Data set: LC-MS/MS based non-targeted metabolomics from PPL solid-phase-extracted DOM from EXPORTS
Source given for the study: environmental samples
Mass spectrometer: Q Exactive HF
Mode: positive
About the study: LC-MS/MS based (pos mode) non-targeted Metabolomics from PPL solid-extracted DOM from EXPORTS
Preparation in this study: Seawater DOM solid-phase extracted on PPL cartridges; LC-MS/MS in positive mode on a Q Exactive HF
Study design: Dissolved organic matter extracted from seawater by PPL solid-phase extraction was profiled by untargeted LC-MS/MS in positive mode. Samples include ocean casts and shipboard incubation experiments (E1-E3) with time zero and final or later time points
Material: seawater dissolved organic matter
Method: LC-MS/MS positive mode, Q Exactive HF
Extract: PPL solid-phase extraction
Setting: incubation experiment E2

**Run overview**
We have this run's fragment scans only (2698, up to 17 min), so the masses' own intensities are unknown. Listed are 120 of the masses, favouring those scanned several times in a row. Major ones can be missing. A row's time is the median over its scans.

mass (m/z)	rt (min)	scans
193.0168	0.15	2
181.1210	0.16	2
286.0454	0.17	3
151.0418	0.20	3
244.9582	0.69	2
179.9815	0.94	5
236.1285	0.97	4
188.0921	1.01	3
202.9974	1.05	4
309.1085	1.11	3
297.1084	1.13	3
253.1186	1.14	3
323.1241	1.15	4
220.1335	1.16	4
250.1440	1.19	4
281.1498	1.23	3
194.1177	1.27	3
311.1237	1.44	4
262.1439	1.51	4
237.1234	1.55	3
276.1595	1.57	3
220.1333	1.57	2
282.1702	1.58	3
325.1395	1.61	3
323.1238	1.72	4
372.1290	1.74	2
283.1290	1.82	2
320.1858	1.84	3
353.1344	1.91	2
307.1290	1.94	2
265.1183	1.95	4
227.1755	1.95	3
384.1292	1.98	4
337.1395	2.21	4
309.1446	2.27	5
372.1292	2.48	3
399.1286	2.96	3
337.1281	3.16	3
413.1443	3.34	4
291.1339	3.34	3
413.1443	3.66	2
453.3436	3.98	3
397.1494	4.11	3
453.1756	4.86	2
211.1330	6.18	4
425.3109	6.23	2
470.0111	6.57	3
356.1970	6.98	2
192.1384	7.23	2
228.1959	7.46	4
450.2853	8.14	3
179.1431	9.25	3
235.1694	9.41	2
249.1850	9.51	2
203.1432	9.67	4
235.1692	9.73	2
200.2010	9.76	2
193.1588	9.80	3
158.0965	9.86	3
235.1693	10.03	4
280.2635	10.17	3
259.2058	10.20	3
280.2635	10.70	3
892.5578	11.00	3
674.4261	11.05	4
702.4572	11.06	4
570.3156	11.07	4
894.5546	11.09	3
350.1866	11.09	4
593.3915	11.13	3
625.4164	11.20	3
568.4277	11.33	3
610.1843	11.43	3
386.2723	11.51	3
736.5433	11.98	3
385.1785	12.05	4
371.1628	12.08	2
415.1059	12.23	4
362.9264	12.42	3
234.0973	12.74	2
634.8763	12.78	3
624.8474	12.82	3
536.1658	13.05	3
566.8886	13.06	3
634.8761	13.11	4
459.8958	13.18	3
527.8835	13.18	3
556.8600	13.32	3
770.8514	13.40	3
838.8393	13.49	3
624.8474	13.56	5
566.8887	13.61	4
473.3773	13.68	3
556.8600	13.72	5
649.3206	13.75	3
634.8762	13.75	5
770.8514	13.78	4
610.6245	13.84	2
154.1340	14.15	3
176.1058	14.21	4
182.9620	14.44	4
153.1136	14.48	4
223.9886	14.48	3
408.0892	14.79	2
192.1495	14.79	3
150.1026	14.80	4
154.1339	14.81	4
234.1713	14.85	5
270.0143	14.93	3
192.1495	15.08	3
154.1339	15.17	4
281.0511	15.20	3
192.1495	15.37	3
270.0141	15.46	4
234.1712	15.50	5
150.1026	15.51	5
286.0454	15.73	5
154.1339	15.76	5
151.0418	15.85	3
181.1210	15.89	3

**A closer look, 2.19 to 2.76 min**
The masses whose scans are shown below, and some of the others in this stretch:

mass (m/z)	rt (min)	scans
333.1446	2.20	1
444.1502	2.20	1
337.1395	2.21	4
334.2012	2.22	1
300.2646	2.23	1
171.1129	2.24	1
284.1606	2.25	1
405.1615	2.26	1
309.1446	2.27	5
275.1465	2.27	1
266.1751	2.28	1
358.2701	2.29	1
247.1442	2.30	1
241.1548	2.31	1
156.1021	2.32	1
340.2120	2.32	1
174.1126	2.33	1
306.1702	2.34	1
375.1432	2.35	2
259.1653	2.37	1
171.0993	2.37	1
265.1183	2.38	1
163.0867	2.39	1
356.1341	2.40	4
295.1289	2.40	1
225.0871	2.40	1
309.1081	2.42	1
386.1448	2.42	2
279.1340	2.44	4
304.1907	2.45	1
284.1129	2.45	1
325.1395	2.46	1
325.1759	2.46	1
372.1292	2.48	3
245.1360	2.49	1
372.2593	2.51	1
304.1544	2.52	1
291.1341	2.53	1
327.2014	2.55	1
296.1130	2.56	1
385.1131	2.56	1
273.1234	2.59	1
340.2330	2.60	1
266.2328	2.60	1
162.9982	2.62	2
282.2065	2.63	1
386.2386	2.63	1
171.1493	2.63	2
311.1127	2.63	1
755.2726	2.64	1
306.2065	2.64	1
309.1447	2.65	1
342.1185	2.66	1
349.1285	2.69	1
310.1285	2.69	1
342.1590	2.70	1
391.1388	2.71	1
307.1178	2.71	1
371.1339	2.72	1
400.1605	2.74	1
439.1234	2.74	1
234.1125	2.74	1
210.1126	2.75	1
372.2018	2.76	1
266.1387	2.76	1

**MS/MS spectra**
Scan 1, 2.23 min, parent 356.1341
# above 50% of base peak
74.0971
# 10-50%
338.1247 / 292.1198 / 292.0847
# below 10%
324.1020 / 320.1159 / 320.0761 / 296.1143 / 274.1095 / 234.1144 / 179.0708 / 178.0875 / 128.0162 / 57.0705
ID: Losses from the precursor: H2O to 338.1247, CH2O2 + H2O to 292.1198. Tentative composition C16H22NO8+.

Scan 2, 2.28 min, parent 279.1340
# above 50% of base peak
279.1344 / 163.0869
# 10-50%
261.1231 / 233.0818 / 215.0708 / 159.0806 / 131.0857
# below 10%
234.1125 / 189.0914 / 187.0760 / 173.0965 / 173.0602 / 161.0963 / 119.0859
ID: Tentative composition C14H19N2O4+.

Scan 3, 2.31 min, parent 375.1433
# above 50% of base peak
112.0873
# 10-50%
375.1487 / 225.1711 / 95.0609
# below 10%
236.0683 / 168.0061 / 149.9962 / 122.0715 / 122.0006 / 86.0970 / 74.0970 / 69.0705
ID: Fragments with one fitting formula: 122.0715 C6H8N3+, 112.0873 C5H10N3+, 95.0609 C5H7N2+, 74.0970 C4H12N+, 69.0705 C5H9+. No confident formula. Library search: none.

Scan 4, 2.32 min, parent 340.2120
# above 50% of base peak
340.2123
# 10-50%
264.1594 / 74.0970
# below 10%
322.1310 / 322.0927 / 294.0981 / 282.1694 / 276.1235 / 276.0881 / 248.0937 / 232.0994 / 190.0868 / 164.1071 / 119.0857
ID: Tentative composition C18H30NO5+.

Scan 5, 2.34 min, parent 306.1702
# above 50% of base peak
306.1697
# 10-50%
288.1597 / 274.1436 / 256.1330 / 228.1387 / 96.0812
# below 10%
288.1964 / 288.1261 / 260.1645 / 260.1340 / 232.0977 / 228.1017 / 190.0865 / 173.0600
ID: Losses from the precursor: H2O to 288.1597, CH4O to 274.1436, CH2O2 to 260.1645. Ion C17H24NO4+, likely [M+H]+ of C17H23NO4; structure open.

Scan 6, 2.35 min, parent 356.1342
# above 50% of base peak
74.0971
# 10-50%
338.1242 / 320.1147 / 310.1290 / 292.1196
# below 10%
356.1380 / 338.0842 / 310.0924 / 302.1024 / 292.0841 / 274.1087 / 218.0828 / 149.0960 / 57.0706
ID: Composition C16H22NO8+; not identified further.

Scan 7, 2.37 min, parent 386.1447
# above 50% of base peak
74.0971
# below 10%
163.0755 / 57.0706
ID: Composition C17H24NO9+; not identified further. This ion alone may not settle the call.

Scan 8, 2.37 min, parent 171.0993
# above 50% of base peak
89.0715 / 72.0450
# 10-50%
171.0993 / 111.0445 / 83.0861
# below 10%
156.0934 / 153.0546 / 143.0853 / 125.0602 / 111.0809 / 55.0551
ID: Fragments with one fitting formula: 125.0602 C7H9O2+, 111.0445 C6H7O2+. No confident formula. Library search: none.

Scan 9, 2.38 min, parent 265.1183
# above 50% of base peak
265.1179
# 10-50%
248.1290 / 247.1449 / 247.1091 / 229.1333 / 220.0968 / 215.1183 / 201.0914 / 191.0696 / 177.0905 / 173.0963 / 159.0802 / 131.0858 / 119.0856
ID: Losses from the precursor: H2O to 247.1091, CH3NO to 220.0968. Tentative composition C13H17N2O4+.

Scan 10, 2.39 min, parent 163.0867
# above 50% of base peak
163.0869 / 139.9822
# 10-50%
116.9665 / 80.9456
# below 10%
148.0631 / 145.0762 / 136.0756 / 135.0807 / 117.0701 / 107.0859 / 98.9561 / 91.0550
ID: Tentative composition C9H11N2O+. Much of the strong signal is not assigned to this ion.

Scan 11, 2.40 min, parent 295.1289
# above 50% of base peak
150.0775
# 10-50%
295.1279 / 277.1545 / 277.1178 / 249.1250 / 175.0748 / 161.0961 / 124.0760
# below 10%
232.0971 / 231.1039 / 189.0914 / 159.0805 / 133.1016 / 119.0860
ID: Losses from the precursor: CH2O2 to 249.1250. Tentatively NC(=O)CCC(NC(Cc1ccccc1)C(=O)O)C(=O)O or a related isomer (C14H18N2O5, [M+H]+).
Possible structures for C14H18N2O5 [M+H]+ (probability):
- NC(=O)CCC(NC(Cc1ccccc1)C(=O)O)C(=O)O (0.41)
- other (0.59)

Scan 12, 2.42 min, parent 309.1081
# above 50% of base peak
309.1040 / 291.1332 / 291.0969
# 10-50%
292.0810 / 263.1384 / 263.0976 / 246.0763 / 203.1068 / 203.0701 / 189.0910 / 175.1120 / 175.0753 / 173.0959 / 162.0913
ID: Tentative composition C14H17N2O6+.

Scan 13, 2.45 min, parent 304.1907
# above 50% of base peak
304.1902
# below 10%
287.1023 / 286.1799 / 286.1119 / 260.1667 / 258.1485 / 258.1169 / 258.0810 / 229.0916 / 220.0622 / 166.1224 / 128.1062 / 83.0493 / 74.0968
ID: Losses from the precursor: H2O to 286.1799. Composition C18H26NO3+; not identified further. This scan alone may not settle the call.

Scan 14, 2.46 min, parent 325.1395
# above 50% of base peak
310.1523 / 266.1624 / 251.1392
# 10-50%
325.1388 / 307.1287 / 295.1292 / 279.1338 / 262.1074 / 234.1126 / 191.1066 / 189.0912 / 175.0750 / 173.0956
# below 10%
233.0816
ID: Losses from the precursor: CH2O to 295.1292, CH2O2 to 279.1338, C2H2O3 to 251.1392. Tentative composition C15H21N2O6+.

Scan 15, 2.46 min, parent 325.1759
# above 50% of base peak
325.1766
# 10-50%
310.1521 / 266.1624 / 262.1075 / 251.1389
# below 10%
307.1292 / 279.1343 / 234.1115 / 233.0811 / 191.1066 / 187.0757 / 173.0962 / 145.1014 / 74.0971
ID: Losses from the precursor: C2H6O to 279.1343. Tentative composition C16H25N2O5+.

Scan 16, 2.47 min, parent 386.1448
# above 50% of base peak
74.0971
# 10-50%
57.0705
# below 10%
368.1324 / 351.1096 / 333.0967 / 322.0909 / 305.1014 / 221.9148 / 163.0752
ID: Tentative composition C17H24NO9+. This ion alone may not settle the call.

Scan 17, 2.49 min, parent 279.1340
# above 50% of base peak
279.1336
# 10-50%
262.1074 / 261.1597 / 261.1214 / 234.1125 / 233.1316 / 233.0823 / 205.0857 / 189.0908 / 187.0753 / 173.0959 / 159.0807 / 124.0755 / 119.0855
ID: Losses from the precursor: NH3 to 262.1074, CH3NO to 234.1125. Tentative composition C14H19N2O4+.

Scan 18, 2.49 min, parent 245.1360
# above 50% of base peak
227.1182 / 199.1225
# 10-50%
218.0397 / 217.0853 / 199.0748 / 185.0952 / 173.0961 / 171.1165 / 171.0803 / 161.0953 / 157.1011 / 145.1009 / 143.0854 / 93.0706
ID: Fragments with one fitting formula: 93.0706 C7H9+. No confident formula. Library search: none.

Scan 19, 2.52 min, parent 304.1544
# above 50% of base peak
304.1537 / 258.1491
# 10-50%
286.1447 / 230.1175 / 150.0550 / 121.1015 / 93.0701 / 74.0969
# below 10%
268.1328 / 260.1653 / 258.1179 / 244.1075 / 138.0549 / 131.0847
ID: Ion C17H22NO4+, likely [M+H]+ of C17H21NO4; structure open.

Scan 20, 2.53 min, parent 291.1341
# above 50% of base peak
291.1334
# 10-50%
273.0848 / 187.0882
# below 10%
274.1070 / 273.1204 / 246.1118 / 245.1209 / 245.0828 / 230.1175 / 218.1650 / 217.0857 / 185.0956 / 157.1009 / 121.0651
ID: Composition C15H19N2O4+; not identified further. This scan alone may not settle the call.

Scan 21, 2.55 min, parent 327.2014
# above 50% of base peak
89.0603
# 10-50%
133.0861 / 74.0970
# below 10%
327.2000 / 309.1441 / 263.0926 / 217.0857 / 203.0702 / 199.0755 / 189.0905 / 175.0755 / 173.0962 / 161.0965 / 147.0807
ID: Tentatively heptaethylene glycol, OCCOCCOCCOCCOCCOCCOCCO or a related isomer (C14H30O8, [M+H]+).
Possible structures for C14H30O8 [M+H]+ (probability):
- heptaethylene glycol, OCCOCCOCCOCCOCCOCCOCCO (0.13)
- other (0.87)

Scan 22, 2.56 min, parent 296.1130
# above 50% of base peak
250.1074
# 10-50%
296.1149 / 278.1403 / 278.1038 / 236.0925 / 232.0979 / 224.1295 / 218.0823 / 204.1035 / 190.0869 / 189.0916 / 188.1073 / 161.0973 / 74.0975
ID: Composition C14H18NO6+; not identified further.

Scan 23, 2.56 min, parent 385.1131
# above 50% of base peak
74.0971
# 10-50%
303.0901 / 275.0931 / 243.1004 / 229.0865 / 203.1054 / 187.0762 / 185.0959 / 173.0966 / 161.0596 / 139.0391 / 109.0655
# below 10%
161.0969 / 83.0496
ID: Tentative composition C17H21O10+.

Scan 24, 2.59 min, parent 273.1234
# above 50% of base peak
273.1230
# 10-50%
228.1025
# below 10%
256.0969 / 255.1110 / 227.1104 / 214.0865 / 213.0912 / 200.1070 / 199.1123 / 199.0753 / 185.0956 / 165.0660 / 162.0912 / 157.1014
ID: Losses from the precursor: NH3 to 256.0969, CH3NO to 228.1025. Tentative composition C15H17N2O3+.

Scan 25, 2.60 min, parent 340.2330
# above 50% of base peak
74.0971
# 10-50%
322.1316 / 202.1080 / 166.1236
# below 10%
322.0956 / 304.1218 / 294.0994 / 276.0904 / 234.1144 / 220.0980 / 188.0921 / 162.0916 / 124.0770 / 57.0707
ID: Fragments with one fitting formula: 166.1236 C10H16NO+, 74.0971 C4H12N+. Formula candidates: C15H34NO7+, score 0.21. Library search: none.

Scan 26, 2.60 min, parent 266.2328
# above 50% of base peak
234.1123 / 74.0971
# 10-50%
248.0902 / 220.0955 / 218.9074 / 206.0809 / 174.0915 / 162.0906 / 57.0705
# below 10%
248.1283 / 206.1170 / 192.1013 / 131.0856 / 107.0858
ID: Tentative composition C13H32NO4+. This spectrum alone may not be enough to confirm it.

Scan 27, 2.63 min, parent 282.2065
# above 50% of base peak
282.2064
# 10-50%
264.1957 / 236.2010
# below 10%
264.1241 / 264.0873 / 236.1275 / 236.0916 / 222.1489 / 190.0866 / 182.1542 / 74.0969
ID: Composition C16H28NO3+; not identified further.

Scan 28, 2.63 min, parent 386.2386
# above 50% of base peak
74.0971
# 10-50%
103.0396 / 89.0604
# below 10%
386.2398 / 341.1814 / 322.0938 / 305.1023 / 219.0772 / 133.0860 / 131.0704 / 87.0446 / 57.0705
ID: Tentative composition C16H36NO9+.

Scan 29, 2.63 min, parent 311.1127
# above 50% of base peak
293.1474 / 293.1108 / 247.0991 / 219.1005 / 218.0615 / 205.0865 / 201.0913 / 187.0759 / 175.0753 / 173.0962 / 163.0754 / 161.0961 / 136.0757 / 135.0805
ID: Losses from the precursor: C6H8O6 to 135.0805. Tentative composition C15H19O7+.

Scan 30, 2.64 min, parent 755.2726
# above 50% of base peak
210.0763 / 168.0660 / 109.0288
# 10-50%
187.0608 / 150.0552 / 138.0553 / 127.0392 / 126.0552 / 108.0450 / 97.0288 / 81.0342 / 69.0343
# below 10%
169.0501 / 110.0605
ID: Tentative composition C30H47N2O20+.

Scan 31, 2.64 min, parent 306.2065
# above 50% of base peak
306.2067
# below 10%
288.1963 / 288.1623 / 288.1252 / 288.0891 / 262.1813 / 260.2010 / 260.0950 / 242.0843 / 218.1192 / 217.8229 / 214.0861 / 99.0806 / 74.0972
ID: Composition C18H28NO3+; not identified further.

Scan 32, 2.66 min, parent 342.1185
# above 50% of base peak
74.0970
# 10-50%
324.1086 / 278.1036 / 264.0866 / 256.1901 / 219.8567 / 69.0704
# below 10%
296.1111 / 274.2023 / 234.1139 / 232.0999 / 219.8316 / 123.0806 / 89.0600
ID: Composition C15H20NO8+; not identified further.

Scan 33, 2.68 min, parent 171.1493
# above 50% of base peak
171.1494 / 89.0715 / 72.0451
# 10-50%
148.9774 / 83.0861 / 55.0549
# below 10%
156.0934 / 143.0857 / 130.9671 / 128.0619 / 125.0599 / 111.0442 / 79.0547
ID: Ion C9H19N2O+, likely [M+H]+ of C9H18N2O; structure open.
Possible structures for C9H18N2O [M+H]+ (probability):
- 3-Cyclohexyl-1,1-dimethylurea, CN(C)C(=O)NC1CCCCC1 (0.24)
- other (0.76)

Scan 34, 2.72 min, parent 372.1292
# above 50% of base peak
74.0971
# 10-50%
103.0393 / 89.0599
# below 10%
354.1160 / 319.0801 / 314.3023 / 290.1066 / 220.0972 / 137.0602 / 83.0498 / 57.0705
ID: Composition C16H22NO9+; not identified further. This scan alone may not settle the call.

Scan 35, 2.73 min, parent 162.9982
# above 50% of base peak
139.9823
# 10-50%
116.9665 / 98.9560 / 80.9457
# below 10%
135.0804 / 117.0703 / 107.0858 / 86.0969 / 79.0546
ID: Likely inorganic or metal-containing ion. This scan alone may not settle the call.

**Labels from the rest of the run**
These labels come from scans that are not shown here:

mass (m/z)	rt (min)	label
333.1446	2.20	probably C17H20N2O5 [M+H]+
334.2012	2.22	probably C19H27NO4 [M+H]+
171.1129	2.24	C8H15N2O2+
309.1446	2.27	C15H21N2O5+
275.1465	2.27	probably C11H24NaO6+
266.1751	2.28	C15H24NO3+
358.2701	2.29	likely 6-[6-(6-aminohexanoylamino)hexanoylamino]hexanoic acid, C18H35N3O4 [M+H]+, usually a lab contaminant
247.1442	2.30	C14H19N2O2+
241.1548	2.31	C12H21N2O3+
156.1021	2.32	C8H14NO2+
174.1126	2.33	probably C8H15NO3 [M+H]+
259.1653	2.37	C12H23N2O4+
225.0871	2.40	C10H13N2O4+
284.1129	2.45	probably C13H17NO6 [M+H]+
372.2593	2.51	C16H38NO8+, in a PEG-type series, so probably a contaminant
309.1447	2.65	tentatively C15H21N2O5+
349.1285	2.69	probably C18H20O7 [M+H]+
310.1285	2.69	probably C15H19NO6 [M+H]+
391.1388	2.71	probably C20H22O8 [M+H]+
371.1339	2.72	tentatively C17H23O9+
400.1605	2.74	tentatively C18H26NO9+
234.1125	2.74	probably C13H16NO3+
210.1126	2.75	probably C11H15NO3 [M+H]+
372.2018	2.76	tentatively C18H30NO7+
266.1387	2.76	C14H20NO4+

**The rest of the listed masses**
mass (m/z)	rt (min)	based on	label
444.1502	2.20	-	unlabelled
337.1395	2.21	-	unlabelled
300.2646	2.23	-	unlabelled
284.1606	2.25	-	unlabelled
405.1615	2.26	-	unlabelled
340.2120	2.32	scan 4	tentatively C18H30NO5+
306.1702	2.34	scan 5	probably C17H23NO4 [M+H]+
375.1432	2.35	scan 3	unlabelled
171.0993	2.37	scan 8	unlabelled
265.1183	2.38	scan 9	tentatively C13H17N2O4+
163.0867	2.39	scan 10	tentatively C9H11N2O+ (the spectrum may be mixed)
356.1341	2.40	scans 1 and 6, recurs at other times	tentatively C16H22NO8+ (perhaps background, or a peak's tail)
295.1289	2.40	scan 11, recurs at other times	tentatively NC(=O)CCC(NC(Cc1ccccc1)C(=O)O)C(=O)O or an isomer, C14H18N2O5 [M+H]+ (perhaps background, or a peak's tail)
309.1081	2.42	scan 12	tentatively C14H17N2O6+
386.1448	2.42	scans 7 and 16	probably C17H24NO9+
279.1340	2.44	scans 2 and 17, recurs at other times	tentatively C14H19N2O4+ (perhaps background, or a peak's tail)
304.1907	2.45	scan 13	probably C18H26NO3+
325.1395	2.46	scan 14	tentatively C15H21N2O6+
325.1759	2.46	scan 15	tentatively C16H25N2O5+
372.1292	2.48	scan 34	probably C16H22NO9+
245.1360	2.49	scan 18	unlabelled
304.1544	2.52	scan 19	probably C17H21NO4 [M+H]+
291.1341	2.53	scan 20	probably C15H19N2O4+
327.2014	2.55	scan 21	tentatively heptaethylene glycol or an isomer, C14H30O8 [M+H]+, usually a lab contaminant
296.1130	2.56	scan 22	C14H18NO6+
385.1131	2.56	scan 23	tentatively C17H21O10+
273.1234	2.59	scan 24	tentatively C15H17N2O3+
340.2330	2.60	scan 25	unlabelled
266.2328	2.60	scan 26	tentatively C13H32NO4+
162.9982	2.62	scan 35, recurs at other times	probably an inorganic or metal-containing ion (perhaps background, or a peak's tail)
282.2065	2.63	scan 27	C16H28NO3+
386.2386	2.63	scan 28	tentatively C16H36NO9+
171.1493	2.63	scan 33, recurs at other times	probably C9H18N2O [M+H]+ (perhaps background, or a peak's tail)
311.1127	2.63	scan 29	tentatively C15H19O7+
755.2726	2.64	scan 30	tentatively C30H47N2O20+
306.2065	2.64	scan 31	C18H28NO3+
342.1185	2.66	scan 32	C15H20NO8+
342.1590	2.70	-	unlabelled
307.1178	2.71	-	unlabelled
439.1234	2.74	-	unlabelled